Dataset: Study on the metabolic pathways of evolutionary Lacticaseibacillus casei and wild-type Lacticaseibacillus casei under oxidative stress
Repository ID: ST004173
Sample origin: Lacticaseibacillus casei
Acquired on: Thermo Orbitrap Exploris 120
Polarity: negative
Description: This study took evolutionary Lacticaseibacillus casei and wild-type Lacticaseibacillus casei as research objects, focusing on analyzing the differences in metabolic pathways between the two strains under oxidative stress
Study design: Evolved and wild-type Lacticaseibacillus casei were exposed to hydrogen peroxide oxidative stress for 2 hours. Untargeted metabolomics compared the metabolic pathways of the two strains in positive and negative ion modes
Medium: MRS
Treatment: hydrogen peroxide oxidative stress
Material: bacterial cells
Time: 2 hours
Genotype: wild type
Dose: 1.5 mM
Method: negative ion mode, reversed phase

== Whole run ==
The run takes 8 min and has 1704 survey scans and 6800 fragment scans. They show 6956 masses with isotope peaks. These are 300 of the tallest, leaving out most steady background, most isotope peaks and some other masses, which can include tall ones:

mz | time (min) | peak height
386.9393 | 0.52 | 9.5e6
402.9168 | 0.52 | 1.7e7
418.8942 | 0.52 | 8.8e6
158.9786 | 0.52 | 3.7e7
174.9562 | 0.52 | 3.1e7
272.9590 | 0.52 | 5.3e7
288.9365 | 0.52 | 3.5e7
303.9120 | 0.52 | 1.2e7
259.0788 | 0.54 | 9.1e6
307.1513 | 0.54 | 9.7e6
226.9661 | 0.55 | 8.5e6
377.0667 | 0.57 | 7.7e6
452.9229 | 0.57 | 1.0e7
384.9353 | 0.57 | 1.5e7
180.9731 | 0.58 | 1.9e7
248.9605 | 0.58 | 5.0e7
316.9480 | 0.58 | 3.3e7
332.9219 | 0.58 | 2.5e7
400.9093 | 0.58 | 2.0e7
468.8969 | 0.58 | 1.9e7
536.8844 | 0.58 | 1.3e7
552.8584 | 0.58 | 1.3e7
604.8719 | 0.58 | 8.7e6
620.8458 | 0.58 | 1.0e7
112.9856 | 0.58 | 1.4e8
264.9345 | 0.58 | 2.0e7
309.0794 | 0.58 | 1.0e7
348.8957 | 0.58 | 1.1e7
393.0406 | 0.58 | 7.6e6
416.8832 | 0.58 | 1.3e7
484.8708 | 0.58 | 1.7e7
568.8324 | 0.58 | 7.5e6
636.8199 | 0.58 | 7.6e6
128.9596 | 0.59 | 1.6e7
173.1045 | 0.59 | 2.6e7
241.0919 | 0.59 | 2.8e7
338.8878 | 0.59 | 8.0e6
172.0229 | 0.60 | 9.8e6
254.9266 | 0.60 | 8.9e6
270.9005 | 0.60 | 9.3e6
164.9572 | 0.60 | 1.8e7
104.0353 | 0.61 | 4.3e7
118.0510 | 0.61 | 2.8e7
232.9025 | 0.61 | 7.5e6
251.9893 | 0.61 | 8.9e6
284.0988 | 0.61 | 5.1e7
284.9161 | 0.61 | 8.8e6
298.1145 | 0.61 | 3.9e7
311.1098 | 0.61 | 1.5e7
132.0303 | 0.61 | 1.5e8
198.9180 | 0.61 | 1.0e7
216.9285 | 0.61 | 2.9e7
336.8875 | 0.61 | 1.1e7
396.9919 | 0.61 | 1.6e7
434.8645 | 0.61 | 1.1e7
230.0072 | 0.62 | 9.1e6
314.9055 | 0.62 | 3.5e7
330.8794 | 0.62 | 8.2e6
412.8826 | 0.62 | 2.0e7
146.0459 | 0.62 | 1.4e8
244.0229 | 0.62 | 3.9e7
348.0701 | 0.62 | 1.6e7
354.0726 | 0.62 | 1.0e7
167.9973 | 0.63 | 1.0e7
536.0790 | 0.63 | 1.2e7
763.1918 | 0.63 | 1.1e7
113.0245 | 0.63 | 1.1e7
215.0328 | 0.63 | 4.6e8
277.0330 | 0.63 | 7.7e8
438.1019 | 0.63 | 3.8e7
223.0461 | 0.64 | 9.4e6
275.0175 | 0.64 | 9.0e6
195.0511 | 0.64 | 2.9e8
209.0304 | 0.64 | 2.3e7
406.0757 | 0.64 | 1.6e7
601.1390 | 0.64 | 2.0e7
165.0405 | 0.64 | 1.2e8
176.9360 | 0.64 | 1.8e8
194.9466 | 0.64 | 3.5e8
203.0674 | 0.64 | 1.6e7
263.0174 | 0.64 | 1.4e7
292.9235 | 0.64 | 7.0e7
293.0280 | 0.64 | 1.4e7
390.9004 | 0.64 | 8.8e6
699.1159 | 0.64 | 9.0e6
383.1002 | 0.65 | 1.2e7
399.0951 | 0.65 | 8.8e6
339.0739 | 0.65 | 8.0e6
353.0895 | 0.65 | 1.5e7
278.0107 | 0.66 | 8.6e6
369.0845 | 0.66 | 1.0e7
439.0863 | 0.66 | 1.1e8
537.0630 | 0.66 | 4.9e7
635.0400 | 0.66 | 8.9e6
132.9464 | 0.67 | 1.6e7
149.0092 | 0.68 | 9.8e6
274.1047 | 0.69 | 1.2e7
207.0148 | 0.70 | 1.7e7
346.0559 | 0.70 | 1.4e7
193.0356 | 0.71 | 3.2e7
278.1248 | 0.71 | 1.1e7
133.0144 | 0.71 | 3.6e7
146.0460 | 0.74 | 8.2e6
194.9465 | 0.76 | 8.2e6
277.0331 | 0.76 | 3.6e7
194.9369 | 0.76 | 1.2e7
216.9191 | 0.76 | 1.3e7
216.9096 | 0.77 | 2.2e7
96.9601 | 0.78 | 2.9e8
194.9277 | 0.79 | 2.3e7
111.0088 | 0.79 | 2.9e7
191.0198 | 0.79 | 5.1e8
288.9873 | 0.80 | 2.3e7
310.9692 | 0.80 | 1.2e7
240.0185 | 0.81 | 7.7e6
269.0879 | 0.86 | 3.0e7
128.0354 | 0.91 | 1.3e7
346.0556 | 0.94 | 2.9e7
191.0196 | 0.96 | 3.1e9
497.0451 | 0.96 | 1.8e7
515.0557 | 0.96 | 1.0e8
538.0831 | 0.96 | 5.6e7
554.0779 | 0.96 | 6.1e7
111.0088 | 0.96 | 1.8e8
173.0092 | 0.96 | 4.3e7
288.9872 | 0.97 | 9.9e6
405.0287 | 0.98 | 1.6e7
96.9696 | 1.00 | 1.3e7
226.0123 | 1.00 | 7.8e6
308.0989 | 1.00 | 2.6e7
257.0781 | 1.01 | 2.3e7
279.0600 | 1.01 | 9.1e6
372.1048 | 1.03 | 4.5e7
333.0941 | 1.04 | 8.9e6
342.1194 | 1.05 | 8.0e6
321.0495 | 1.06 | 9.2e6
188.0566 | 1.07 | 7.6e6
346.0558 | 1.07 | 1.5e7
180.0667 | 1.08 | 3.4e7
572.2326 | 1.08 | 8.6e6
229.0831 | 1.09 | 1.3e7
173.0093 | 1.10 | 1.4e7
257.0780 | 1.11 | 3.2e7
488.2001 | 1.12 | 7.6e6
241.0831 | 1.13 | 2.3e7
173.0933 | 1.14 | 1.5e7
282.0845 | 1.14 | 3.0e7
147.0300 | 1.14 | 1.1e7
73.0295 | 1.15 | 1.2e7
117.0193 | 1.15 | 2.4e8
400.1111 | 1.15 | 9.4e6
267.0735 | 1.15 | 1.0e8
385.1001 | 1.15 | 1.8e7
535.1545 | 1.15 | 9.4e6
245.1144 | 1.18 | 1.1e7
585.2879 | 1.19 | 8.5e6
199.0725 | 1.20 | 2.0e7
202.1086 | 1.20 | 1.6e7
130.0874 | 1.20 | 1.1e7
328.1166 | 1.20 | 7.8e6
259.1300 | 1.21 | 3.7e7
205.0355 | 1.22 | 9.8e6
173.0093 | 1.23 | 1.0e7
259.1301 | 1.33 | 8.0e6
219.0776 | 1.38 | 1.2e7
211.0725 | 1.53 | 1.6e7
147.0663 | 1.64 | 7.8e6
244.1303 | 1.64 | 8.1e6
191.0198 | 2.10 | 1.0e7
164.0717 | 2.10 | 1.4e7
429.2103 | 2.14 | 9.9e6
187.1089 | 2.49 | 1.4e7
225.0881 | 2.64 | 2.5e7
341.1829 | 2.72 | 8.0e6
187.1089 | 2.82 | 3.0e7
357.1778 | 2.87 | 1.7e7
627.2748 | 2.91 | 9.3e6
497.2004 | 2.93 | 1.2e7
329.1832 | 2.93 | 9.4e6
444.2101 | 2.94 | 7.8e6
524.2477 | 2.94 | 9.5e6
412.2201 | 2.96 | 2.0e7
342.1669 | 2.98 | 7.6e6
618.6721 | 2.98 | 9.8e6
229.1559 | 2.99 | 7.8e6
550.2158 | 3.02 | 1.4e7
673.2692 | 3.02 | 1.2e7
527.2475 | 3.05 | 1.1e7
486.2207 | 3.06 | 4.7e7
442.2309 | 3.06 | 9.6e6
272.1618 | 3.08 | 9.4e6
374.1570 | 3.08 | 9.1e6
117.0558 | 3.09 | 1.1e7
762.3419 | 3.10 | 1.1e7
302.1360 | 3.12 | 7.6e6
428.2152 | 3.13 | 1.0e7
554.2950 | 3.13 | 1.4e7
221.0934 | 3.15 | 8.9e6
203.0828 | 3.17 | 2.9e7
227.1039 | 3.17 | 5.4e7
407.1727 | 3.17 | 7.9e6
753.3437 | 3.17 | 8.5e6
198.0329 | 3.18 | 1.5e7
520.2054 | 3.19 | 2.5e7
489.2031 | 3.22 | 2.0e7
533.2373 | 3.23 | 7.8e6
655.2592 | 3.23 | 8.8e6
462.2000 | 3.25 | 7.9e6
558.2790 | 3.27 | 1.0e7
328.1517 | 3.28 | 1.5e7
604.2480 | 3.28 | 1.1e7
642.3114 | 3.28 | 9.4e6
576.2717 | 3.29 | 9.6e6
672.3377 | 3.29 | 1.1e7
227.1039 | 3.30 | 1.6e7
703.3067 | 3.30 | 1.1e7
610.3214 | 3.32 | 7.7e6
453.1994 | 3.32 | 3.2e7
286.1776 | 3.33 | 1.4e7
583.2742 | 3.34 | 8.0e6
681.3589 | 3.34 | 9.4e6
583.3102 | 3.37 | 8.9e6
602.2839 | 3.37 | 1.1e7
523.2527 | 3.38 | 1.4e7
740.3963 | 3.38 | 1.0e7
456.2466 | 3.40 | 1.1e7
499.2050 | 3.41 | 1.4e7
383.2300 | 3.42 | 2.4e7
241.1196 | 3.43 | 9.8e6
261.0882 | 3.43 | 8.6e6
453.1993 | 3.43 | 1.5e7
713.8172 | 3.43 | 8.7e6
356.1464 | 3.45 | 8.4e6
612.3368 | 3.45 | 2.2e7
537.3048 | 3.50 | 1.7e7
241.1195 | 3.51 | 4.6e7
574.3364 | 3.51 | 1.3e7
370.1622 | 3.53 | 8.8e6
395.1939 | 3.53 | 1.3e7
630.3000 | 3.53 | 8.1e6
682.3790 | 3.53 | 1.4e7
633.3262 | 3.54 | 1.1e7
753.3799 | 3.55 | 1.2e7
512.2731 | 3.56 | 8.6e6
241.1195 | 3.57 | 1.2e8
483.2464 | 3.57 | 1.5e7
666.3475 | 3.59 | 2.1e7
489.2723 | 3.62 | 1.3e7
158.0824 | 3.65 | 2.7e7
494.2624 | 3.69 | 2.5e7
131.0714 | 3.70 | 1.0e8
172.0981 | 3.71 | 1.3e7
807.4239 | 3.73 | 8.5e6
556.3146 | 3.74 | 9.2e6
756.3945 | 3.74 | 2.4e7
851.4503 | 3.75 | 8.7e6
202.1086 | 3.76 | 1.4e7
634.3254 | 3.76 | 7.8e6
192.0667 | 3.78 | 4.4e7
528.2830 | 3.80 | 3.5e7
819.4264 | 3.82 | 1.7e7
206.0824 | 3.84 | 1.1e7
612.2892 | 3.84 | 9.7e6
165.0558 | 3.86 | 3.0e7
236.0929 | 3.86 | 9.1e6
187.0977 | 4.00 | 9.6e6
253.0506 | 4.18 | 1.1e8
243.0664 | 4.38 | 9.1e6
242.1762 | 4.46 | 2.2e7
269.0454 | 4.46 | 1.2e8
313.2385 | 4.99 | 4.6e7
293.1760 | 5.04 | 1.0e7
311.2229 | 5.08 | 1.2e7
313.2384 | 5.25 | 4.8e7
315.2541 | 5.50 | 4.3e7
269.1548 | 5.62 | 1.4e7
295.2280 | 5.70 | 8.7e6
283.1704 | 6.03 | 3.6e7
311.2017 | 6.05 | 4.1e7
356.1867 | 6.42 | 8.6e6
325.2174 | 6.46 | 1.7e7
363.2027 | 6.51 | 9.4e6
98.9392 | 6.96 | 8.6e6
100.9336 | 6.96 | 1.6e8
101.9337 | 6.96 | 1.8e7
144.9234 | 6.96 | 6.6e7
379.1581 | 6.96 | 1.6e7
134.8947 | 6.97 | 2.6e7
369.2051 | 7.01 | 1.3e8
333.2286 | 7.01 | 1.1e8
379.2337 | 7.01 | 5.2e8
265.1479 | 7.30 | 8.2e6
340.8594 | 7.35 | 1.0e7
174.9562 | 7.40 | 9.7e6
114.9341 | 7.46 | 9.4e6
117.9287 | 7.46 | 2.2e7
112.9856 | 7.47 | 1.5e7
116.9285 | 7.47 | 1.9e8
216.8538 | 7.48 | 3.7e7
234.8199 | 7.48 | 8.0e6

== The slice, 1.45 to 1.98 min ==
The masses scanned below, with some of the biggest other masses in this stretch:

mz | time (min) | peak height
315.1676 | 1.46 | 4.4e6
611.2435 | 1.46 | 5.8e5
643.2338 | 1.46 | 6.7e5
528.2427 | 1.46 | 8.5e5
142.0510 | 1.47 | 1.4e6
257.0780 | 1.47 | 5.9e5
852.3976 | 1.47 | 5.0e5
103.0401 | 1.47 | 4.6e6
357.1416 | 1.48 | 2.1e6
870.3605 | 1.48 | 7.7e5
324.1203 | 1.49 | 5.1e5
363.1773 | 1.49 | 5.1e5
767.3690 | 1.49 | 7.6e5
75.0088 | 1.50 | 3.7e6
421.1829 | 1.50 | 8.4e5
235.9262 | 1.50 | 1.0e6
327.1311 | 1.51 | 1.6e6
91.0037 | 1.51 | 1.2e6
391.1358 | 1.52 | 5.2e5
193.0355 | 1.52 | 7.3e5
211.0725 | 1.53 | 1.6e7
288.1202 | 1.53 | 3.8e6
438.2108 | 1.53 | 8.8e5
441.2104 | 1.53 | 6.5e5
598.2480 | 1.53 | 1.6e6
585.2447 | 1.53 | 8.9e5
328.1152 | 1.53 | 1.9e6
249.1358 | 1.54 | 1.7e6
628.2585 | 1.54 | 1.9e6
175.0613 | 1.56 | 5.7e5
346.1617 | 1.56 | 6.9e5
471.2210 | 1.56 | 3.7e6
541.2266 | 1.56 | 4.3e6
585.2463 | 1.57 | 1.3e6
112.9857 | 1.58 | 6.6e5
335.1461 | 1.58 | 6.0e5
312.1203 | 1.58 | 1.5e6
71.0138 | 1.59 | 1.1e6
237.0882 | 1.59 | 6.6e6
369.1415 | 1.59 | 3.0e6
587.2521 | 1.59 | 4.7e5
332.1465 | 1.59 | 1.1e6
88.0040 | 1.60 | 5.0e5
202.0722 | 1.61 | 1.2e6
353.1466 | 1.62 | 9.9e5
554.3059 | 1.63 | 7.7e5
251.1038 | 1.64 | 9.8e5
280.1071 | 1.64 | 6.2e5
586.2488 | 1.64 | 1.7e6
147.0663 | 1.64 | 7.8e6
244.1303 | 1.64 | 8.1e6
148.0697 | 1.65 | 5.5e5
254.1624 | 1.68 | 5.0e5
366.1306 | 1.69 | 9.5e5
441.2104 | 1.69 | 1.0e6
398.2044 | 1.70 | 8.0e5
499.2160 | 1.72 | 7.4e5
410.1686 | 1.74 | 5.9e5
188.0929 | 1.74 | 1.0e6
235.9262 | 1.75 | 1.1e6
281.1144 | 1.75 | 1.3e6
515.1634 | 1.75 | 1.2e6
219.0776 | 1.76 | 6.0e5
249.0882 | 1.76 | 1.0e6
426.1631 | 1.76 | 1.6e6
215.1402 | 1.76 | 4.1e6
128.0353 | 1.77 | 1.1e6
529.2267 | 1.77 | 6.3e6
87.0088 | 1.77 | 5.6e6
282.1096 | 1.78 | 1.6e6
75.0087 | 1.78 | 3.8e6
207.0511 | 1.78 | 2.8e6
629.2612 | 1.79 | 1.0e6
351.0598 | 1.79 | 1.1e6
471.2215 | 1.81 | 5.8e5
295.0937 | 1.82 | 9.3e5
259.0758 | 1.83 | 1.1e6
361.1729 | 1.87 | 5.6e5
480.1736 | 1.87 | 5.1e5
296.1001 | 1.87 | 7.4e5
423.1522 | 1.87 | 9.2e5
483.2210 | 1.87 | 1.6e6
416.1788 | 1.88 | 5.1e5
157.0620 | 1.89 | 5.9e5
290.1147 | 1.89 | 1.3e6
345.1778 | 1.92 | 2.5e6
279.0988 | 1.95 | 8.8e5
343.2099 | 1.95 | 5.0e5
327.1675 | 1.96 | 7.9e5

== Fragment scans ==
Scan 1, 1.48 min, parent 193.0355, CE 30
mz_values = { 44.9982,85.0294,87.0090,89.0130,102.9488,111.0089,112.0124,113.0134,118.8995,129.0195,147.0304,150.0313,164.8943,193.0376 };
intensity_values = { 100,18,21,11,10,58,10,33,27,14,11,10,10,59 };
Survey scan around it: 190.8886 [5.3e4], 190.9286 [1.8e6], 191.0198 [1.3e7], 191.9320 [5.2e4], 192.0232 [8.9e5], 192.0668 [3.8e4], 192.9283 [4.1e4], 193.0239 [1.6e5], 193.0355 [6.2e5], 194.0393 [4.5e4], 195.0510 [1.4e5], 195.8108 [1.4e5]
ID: Mass differences fit CH2O2 to 147.0304, CH2O2 + H2O to 129.0195. Small ions: 150.0313 C6H4N3O2-, 147.0304 C5H7O5-, 129.0195 C5H5O4-, 87.0090 C3H3O3-, 85.0294 C4H5O2-. No confident formula. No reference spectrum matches.

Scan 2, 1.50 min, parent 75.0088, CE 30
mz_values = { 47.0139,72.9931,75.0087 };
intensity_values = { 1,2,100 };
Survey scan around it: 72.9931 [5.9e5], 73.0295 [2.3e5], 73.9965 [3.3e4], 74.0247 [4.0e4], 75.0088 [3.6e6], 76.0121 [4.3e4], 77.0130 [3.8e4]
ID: Ion formula C2H3O3-; adduct and structure open. May be an in-source fragment.

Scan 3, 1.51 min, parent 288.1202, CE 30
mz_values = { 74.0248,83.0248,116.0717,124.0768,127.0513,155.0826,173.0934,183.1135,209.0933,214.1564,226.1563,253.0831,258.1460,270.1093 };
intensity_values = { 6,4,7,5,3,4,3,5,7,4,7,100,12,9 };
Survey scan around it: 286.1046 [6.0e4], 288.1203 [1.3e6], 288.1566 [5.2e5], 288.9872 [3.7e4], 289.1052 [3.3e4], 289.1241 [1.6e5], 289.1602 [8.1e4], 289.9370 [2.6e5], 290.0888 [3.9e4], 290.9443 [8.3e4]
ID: Tentatively Asp-Gly-Val, CC(C)C(NC(=O)CNC(=O)C(N)CC(=O)O)C(=O)O or a related isomer (C11H19N3O6, [M-H]-).
Peak assignments:
  270.1093 C11H16N3O5-
  253.0831 C11H13N2O5-
  209.0933 C10H13N2O3-
  183.1135 C9H15N2O2-
  124.0768 C7H10NO-
  116.0717 C5H10NO2-
  83.0248 C3H3N2O-
  74.0248 C2H4NO2-

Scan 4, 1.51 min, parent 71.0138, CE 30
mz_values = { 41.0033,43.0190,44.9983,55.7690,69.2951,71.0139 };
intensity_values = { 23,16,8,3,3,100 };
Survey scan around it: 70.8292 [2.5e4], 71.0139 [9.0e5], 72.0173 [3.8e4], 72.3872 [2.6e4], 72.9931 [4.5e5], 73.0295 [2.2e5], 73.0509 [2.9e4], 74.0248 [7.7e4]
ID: Tentatively Acrylic acid, C=CC(=O)O (C3H4O2, [M-H]-).
Peak assignments:
  71.0139 C3H3O2- (precursor)
  44.9983 CHO2-
  43.0190 C2H3O-
  41.0033 C2HO-
Structure candidates for C3H4O2 [M-H]-, most likely first:
  Acrylic acid, C=CC(=O)O 0.59
  something else 0.41

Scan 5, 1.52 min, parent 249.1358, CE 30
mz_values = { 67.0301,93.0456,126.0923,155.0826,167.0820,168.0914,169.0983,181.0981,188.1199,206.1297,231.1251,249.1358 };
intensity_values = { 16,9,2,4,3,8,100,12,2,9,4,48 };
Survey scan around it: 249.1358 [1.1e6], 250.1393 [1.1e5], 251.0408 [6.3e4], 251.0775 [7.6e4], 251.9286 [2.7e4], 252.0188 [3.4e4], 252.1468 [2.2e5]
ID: Tentatively Cyclo(histidyl-leucyl), CC(C)CC1NC(=O)C(Cc2cnc[nH]2)NC1=O or a related isomer (C12H18N4O2, [M-H]-). Class: Carboxylic acids and derivatives.
Peak assignments:
  249.1358 C12H17N4O2- (precursor)
  231.1251 C12H15N4O-
  206.1297 C11H16N3O-
  181.0981 C9H13N2O2-
  169.0983 C8H13N2O2-
  93.0456 C5H5N2-
  67.0301 C3H3N2-

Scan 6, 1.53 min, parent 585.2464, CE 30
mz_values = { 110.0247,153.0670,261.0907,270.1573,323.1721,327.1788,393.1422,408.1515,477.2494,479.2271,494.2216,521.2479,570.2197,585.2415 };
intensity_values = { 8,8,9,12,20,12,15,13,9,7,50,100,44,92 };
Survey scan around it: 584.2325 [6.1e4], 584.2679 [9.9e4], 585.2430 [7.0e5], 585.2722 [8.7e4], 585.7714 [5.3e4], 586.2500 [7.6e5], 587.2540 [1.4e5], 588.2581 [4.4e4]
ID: Small ions: 153.0670 C7H9N2O2-, 110.0247 C5H4NO2-. No confident formula. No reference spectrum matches.

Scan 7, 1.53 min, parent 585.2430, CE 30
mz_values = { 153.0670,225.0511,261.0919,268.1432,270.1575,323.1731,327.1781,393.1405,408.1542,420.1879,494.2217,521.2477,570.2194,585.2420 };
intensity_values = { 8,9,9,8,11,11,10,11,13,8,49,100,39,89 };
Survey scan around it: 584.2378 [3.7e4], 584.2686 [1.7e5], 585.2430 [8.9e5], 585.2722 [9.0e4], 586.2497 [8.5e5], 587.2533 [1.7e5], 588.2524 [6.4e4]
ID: Small ions: 153.0670 C7H9N2O2-. No confident formula. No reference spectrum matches.

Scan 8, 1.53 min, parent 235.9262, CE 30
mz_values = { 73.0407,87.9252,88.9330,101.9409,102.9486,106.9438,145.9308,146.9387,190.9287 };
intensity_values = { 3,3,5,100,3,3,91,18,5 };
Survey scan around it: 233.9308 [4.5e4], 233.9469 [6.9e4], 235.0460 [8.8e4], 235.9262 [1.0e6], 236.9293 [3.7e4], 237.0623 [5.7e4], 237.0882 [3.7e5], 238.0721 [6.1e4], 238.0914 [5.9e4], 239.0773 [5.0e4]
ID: Reads as inorganic or metal-containing ion.

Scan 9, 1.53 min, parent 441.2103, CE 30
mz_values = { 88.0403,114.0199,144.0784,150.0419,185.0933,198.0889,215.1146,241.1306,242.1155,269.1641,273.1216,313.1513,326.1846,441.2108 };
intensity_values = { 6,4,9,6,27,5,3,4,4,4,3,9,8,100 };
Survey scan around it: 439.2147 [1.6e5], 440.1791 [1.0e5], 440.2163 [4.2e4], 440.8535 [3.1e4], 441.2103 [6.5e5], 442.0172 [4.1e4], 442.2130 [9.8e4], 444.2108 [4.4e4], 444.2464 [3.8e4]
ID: Ion C18H29N6O7-, likely [M-H]- of C18H30N6O7; structure open. This scan alone may not settle the call.
Peak assignments:
  441.2108 C18H29N6O7- (precursor)
  326.1846 C16H26N2O5-•
  313.1513 C13H21N4O5-
  273.1216 C12H19NO6-•
  242.1155 C10H16N3O4-
  241.1306 C10H17N4O3-
  215.1146 C8H15N4O3-
  198.0889 C8H12N3O3-
  185.0933 C8H13N2O3-
  150.0419 C5H4N5O-
  144.0784 C5H10N3O2-
  114.0199 C4H4NO3-
  88.0403 C3H6NO2-

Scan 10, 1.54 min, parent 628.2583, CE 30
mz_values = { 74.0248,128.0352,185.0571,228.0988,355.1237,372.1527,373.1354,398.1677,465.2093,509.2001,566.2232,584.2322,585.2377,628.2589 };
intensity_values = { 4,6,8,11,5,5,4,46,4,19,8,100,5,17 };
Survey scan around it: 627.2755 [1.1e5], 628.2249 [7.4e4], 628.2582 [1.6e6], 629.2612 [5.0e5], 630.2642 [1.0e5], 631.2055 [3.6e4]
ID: Ion C25H38N7O12-, likely [M-H]- of C25H39N7O12; structure open.
Peak assignments:
  628.2589 C25H38N7O12- (precursor)
  584.2322 C23H34N7O11-
  509.2001 C21H29N6O9-
  372.1527 C14H22N5O7-
  228.0988 C9H14N3O4-
  185.0571 C7H9N2O4-
  128.0352 C5H6NO3-

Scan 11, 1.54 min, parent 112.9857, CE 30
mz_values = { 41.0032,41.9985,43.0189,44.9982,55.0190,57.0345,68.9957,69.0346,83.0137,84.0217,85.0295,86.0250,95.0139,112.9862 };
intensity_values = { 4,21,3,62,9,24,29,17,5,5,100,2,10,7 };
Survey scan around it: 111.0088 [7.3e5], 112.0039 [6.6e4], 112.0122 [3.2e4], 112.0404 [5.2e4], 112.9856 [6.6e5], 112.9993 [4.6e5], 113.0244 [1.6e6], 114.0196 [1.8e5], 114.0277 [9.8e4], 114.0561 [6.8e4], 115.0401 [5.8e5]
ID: Ion formula C2F3O2-; adduct and structure open. Some main peaks are unassigned, so the spectrum may be mixed. The spectrum may be mixed.

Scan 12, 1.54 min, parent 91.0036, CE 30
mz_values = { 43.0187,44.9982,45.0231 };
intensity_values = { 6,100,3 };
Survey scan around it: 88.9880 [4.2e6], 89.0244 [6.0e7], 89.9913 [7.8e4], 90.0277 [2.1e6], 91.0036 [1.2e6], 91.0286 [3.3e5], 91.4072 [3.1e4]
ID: Ion formula C2H3O4-; adduct and structure open. This scan alone may not settle the call.
Peak assignments:
  44.9982 CHO2-

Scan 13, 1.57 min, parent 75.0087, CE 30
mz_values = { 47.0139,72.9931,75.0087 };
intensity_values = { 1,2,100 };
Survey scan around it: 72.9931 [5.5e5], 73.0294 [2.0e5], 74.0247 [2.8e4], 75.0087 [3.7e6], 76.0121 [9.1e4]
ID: Ion formula C2H3O3-; adduct and structure open. May be an in-source fragment.

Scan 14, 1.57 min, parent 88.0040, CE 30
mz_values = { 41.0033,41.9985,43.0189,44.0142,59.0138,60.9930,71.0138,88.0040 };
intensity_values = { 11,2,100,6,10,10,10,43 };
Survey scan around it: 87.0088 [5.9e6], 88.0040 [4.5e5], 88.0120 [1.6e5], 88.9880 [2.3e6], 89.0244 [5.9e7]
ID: Ion formula C2H2NO3-; adduct and structure open. Some main peaks are unassigned, so the spectrum may be mixed.

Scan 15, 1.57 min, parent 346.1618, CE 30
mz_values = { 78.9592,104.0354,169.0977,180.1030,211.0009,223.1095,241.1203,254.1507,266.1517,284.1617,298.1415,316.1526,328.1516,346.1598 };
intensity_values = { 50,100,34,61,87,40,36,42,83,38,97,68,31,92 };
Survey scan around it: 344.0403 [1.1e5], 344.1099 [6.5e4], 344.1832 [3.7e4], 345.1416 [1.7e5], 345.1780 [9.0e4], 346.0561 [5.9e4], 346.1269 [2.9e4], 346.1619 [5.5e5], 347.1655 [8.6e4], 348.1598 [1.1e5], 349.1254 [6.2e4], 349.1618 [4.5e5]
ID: Mass differences fit H2O to 328.1516. Small ions: 104.0354 C3H6NO3-. No confident formula. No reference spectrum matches.

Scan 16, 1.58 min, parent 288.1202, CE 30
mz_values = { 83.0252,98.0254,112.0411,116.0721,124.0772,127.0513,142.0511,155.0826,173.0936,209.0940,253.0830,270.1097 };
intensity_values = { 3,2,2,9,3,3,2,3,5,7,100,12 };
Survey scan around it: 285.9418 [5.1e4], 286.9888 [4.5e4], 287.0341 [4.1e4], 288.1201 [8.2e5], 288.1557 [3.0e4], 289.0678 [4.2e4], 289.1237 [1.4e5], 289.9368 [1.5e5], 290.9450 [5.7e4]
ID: Tentatively Asp-Gly-Val, CC(C)C(NC(=O)CNC(=O)C(N)CC(=O)O)C(=O)O or a related isomer (C11H19N3O6, [M-H]-).
Peak assignments:
  270.1097 C11H16N3O5-
  253.0830 C11H13N2O5-
  209.0940 C10H13N2O3-
  173.0936 C7H13N2O3-
  116.0721 C5H10NO2-

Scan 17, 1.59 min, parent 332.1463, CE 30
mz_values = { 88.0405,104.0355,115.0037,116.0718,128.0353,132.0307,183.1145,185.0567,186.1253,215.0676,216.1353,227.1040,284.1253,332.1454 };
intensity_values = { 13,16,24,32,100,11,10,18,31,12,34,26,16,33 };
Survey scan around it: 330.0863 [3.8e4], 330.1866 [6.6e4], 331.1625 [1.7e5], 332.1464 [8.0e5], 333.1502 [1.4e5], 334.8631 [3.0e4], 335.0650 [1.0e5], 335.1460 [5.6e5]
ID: Tentatively Ser-Glu-Val, CC(C)C(NC(=O)C(CCC(=O)O)NC(=O)C(N)CO)C(=O)O or a related isomer (C13H23N3O7, [M-H]-).
Peak assignments:
  332.1454 C13H22N3O7- (precursor)
  284.1253 C12H18N3O5-
  227.1040 C10H15N2O4-
  216.1353 C9H18N3O3-
  215.0676 C8H11N2O5-
  186.1253 C8H16N3O2-
  185.0567 C7H9N2O4-
  183.1145 C9H15N2O2-
  132.0307 C4H6NO4-
  128.0353 C5H6NO3-
  116.0718 C5H10NO2-
  115.0037 C4H3O4-
  104.0355 C3H6NO3-
  88.0405 C3H6NO2-
Structure candidates for C13H23N3O7 [M-H]-, most likely first:
  Ser-Glu-Val, CC(C)C(NC(=O)C(CCC(=O)O)NC(=O)C(N)CO)C(=O)O 0.37
  Val-Glu-Ser, CC(C)C(N)C(=O)NC(CCC(=O)O)C(=O)NC(CO)C(=O)O 0.04
  something else 0.59

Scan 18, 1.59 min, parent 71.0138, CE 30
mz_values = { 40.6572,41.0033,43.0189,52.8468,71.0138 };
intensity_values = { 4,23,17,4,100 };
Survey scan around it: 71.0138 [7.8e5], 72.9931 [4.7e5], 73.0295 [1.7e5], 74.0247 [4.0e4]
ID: Tentatively Acrylic acid, C=CC(=O)O (C3H4O2, [M-H]-).
Peak assignments:
  71.0138 C3H3O2- (precursor)
  43.0189 C2H3O-
  41.0033 C2HO-
Structure candidates for C3H4O2 [M-H]-, most likely first:
  Acrylic acid, C=CC(=O)O 0.59
  something else 0.41

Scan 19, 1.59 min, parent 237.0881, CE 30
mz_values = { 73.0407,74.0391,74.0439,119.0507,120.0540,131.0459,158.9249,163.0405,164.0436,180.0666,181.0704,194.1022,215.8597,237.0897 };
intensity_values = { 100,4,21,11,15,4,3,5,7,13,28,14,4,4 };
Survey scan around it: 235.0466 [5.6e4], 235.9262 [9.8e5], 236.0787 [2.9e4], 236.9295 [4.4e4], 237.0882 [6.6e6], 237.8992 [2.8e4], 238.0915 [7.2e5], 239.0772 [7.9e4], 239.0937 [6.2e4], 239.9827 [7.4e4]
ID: [M-H]- of C11H14N2O4; probably Gly-Tyr, NCC(=O)NC(Cc1ccc(O)cc1)C(=O)O or a near isomer.
Peak assignments:
  237.0897 C11H13N2O4- (precursor)
  180.0666 C9H10NO3-
  163.0405 C9H7O3-
  131.0459 C4H7N2O3-
  119.0507 C8H7O-
  73.0407 C2H5N2O-

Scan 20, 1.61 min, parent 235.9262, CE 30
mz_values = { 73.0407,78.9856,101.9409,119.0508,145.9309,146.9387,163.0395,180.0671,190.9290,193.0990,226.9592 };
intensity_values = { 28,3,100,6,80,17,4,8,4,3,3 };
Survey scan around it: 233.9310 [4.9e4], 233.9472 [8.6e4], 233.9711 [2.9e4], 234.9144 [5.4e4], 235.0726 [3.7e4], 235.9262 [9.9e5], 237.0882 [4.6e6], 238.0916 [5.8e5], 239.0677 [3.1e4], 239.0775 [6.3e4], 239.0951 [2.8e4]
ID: Reads as inorganic or metal-containing ion.

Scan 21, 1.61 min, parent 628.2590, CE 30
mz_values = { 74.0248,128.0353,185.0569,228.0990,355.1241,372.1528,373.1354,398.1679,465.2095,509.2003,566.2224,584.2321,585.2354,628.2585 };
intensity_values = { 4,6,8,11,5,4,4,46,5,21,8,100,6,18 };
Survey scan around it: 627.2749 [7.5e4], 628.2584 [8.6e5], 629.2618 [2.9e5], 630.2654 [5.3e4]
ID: Ion C25H38N7O12-, likely [M-H]- of C25H39N7O12; structure open.
Peak assignments:
  628.2585 C25H38N7O12- (precursor)
  584.2321 C23H34N7O11-
  566.2224 C23H32N7O10-
  509.2003 C21H29N6O9-
  372.1528 C14H22N5O7-
  355.1241 C13H23O11-
  228.0990 C9H14N3O4-
  185.0569 C7H9N2O4-
  128.0353 C5H6NO3-

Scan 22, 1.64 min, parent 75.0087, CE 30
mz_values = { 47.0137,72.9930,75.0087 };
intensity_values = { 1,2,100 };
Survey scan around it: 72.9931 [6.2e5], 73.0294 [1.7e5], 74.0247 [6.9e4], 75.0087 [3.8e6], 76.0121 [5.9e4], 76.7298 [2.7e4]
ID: Ion formula C2H3O3-; adduct and structure open. May be an in-source fragment.

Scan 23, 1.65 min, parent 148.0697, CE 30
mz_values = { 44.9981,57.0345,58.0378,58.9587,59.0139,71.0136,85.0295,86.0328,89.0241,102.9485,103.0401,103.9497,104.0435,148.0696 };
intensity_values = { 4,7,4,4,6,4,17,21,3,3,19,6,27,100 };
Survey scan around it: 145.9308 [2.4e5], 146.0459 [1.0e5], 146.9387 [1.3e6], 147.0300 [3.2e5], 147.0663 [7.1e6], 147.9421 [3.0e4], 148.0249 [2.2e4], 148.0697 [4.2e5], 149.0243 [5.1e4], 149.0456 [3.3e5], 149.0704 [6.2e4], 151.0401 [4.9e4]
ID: Ion formula C6H11O4-; adduct and structure open. The selected precursor is its M+1 isotope peak.

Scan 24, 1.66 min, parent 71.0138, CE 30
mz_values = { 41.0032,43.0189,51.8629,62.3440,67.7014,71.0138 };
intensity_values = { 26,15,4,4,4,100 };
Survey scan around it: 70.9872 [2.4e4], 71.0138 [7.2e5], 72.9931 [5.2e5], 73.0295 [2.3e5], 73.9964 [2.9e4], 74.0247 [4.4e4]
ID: Ion C3H3O2-, likely [M-H]- of C3H4O2; structure open.
Peak assignments:
  71.0138 C3H3O2- (precursor)
  43.0189 C2H3O-
  41.0032 C2HO-
Structure candidates for C3H4O2 [M-H]-, most likely first:
  Acrylic acid, C=CC(=O)O 0.36
  something else 0.64

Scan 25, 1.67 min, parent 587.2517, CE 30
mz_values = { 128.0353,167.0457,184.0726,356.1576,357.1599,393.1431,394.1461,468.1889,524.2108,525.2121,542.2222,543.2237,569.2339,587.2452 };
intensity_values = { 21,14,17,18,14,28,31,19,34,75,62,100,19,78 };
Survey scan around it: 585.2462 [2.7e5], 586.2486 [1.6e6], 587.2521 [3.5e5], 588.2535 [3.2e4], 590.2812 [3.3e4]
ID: Small ions: 128.0353 C5H6NO3-. No confident formula. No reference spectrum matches.

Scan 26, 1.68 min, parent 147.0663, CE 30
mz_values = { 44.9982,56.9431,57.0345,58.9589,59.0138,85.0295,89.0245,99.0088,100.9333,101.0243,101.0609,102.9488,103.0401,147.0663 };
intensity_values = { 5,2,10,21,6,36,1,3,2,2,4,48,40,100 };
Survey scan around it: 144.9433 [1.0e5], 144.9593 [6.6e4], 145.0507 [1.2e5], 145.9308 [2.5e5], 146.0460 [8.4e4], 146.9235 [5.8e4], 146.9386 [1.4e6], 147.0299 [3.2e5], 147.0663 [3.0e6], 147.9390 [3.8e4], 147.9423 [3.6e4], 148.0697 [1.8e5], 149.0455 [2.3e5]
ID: Ion formula C6H11O4-; adduct and structure open.
Peak assignments:
  147.0663 C6H11O4- (precursor)
  103.0401 C4H7O3-
  101.0609 C5H9O2-
  99.0088 C4H3O3-
  85.0295 C4H5O2-
  59.0138 C2H3O2-
  57.0345 C3H5O-
  44.9982 CHO2-

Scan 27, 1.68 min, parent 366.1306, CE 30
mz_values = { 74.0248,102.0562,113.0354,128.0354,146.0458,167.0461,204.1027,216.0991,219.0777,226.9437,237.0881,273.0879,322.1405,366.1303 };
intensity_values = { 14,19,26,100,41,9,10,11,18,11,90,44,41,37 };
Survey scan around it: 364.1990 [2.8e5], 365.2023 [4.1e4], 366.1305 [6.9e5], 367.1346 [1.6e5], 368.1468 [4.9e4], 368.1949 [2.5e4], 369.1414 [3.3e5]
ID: Tentatively Gly-Tyr-Glu, NCC(=O)NC(Cc1ccc(O)cc1)C(=O)NC(CCC(=O)O)C(=O)O or a related isomer (C16H21N3O7, [M-H]-).
Peak assignments:
  366.1303 C16H20N3O7- (precursor)
  322.1405 C15H20N3O5-
  273.0879 C14H13N2O4-
  237.0881 C11H13N2O4-
  219.0777 C11H11N2O3-
  216.0991 C8H14N3O4-
  204.1027 C12H14NO2-
  167.0461 C7H7N2O3-
  146.0458 C5H8NO4-
  128.0354 C5H6NO3-
  113.0354 C4H5N2O2-
  102.0562 C4H8NO2-
  74.0248 C2H4NO2-

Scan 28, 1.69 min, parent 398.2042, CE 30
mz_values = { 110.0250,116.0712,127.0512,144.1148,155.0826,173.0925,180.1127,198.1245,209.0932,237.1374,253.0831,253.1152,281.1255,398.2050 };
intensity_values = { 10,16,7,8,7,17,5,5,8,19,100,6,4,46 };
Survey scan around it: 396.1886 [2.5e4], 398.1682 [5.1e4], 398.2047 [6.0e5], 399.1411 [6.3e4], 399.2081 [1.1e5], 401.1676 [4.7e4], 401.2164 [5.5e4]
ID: Small ions: 155.0826 C7H11N2O2-, 144.1148 C6H14N3O-, 127.0512 C5H7N2O2-, 110.0250 C5H4NO2-. No confident formula. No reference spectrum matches.

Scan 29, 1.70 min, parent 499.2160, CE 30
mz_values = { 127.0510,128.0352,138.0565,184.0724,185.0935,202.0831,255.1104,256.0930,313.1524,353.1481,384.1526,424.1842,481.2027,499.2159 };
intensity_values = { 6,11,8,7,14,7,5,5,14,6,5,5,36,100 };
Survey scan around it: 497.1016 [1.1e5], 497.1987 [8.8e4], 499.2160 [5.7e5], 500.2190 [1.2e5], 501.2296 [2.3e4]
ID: Ion C20H31N6O9-, likely [M-H]- of C20H32N6O9; structure open.
Peak assignments:
  499.2159 C20H31N6O9- (precursor)
  424.1842 C18H26N5O7-
  384.1526 C15H22N5O7-
  353.1481 C17H23NO7-•
  313.1524 C13H21N4O5-
  256.0930 C8H12N6O4-•
  255.1104 C10H15N4O4-
  202.0831 C7H12N3O4-
  185.0935 C8H13N2O3-
  184.0724 C7H10N3O3-
  138.0565 C7H8NO2-
  128.0352 C5H6NO3-
  127.0510 C5H7N2O2-

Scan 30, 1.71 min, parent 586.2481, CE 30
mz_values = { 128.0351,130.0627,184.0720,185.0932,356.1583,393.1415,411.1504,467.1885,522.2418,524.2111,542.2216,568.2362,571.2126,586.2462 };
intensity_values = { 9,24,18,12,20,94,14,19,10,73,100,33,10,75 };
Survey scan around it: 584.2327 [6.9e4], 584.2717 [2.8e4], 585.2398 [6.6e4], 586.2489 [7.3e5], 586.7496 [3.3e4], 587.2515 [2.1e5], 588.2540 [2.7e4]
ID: Mass differences fit H2O to 568.2362. Small ions: 128.0351 C5H6NO3-. No confident formula. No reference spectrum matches.

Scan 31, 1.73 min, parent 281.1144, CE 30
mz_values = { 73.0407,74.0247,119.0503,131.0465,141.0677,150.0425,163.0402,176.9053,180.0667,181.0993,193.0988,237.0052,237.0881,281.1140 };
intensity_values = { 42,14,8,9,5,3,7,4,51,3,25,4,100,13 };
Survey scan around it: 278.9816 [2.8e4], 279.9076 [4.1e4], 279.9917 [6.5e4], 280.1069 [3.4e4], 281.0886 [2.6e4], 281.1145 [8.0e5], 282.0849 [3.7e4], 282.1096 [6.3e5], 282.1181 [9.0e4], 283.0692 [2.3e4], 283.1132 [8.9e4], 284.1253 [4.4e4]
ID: [M-H]- of C13H18N2O5; probably Thr-Tyr, CC(O)C(N)C(=O)NC(Cc1ccc(O)cc1)C(=O)O or a near isomer.
Peak assignments:
  281.1140 C13H17N2O5- (precursor)
  237.0881 C11H13N2O4-
  193.0988 C10H13N2O2-
  180.0667 C9H10NO3-
  163.0402 C9H7O3-
  141.0677 C6H9N2O2-
  131.0465 C4H7N2O3-
  119.0503 C8H7O-
  74.0247 C2H4NO2-
  73.0407 C2H5N2O-

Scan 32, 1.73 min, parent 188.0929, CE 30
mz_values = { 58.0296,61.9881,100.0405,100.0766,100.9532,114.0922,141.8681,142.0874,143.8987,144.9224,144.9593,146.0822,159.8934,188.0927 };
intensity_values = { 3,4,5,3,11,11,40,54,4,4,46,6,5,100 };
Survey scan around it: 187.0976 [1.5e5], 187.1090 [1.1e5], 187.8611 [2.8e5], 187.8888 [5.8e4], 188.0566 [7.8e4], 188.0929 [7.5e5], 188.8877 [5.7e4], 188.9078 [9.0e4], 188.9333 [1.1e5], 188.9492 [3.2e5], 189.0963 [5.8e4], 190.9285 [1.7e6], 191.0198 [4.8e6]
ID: Ion formula C8H14NO4-; adduct and structure open.

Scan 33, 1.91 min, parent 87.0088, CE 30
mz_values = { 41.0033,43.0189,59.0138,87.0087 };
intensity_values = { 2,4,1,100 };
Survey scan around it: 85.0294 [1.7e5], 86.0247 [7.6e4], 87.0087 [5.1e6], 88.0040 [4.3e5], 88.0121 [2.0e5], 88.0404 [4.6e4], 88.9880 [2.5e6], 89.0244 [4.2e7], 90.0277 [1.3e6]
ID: Ion formula C3H3O3-; adduct and structure open.
Peak assignments:
  87.0087 C3H3O3- (precursor)
  59.0138 C2H3O2-
  43.0189 C2H3O-
  41.0033 C2HO-

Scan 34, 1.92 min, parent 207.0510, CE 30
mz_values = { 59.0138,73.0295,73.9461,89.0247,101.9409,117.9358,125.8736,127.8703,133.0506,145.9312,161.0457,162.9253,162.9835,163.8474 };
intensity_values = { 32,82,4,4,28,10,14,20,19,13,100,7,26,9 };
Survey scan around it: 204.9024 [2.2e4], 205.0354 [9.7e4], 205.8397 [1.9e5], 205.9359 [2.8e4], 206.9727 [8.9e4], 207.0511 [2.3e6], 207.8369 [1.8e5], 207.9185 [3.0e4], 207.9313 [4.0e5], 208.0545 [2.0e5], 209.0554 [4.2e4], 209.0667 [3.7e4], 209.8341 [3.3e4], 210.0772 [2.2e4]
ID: Ion formula C7H11O7-; adduct and structure open.
Peak assignments:
  161.0457 C6H9O5-
  133.0506 C5H9O4-
  89.0247 C3H5O3-
  73.0295 C3H5O2-
  59.0138 C2H3O2-

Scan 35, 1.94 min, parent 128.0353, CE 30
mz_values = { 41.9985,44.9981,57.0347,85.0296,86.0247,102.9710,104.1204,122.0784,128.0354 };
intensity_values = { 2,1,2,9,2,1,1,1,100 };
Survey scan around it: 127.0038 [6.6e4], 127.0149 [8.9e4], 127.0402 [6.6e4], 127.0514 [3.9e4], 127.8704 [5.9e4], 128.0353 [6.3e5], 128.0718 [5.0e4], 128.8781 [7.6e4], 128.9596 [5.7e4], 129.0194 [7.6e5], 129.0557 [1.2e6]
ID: Ion formula C5H6NO3-; adduct and structure open. May be an in-source fragment.
Peak assignments:
  128.0354 C5H6NO3- (precursor)
  86.0247 C3H4NO2-
  85.0296 C4H5O2-
  57.0347 C3H5O-
  44.9981 CHO2-
  41.9985 CNO-

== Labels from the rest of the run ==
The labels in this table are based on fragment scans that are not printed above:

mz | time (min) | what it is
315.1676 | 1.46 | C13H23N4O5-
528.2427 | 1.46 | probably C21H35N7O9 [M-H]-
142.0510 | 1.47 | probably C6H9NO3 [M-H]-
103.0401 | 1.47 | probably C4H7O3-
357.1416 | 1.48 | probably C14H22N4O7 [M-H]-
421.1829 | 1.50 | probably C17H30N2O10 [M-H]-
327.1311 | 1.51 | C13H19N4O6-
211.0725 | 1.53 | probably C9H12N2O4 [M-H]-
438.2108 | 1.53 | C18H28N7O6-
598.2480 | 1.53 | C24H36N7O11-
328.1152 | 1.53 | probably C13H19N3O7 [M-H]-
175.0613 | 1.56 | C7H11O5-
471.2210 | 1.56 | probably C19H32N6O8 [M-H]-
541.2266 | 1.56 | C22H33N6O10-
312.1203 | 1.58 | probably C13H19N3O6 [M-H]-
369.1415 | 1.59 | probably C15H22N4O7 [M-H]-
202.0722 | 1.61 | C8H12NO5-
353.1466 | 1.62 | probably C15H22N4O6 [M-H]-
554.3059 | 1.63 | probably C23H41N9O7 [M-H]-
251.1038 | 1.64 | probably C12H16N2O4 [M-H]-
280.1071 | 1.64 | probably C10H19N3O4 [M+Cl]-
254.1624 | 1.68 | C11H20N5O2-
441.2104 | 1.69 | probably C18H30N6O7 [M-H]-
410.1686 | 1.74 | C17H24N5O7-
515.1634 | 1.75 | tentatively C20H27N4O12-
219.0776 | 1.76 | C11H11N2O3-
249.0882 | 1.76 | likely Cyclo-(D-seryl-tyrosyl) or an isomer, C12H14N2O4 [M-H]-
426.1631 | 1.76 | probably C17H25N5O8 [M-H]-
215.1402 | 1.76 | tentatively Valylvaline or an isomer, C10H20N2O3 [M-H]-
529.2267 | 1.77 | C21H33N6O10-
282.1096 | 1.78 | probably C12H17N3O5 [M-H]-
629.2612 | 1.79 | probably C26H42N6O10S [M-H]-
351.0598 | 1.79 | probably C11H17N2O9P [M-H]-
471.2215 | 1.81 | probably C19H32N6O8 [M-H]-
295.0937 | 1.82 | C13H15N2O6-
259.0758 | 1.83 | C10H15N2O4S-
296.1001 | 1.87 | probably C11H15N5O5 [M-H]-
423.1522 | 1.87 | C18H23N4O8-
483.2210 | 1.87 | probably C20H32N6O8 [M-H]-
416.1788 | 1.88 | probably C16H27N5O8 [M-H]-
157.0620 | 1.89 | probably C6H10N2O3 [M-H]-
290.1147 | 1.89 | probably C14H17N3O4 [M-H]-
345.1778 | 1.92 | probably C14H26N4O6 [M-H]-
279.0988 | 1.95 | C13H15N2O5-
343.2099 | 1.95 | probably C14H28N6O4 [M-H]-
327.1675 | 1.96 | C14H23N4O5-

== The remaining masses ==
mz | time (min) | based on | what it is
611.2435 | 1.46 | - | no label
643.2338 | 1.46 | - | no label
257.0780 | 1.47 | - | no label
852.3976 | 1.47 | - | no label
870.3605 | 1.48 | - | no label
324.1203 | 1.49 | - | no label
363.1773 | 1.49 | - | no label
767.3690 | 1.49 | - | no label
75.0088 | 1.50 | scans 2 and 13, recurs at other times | probably C2H3O3- (perhaps background, or a peak's tail)
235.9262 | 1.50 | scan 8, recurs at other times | probably an inorganic or metal-containing ion (perhaps background, or a peak's tail)
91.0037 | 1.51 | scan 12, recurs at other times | probably C2H3O4- (perhaps background, or a peak's tail)
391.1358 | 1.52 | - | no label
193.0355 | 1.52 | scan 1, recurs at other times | no label (perhaps background, or a peak's tail)
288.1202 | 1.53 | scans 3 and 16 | tentatively Asp-Gly-Val or an isomer, C11H19N3O6 [M-H]-
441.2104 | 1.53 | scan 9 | probably C18H30N6O7 [M-H]-
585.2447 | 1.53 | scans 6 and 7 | no label
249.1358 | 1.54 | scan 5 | tentatively Cyclo(histidyl-leucyl) or an isomer, C12H18N4O2 [M-H]-
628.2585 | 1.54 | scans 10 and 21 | probably C25H39N7O12 [M-H]-
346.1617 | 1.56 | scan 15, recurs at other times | no label (perhaps background, or a peak's tail)
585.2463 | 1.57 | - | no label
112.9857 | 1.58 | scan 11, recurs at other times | probably C2F3O2- (the spectrum may be mixed) (perhaps background, or a peak's tail)
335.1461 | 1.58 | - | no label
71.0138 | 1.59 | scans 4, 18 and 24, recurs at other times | tentatively Acrylic acid, C3H4O2 [M-H]- (perhaps background, or a peak's tail)
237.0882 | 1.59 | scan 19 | likely Gly-Tyr or an isomer, C11H14N2O4 [M-H]-
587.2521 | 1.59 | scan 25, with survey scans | probably an isotope peak of 586.2488
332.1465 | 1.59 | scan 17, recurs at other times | tentatively Ser-Glu-Val or an isomer, C13H23N3O7 [M-H]- (perhaps background, or a peak's tail)
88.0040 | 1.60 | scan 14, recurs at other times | probably C2H2NO3- (the spectrum may be mixed) (perhaps background, or a peak's tail)
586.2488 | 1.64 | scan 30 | no label
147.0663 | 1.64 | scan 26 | C6H11O4-
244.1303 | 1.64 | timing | probably [M-H]- of the molecule that gives 280.1071 (C10H19N3O4)
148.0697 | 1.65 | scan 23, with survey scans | probably an isotope peak of 147.0663
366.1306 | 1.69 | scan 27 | tentatively Gly-Tyr-Glu or an isomer, C16H21N3O7 [M-H]-
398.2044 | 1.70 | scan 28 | no label
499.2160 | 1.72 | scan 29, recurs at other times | probably C20H32N6O9 [M-H]- (perhaps background, or a peak's tail)
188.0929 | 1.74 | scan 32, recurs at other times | probably C8H14NO4- (perhaps background, or a peak's tail)
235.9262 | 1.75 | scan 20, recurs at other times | probably an inorganic or metal-containing ion (perhaps background, or a peak's tail)
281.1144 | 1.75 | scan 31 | likely Thr-Tyr or an isomer, C13H18N2O5 [M-H]-
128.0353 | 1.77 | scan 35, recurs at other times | C5H6NO3- (perhaps background, or a peak's tail)
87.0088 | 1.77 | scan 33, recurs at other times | C3H3O3- (perhaps background, or a peak's tail)
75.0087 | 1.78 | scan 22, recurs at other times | probably C2H3O3- (perhaps background, or a peak's tail)
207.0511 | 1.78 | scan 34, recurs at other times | C7H11O7- (perhaps background, or a peak's tail)
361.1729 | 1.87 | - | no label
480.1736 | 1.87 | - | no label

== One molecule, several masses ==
- At 1.64 min, 2 masses probably come from one molecule, C10H19N3O4: 280.1071 [M+Cl]- and 244.1303 [M-H]-.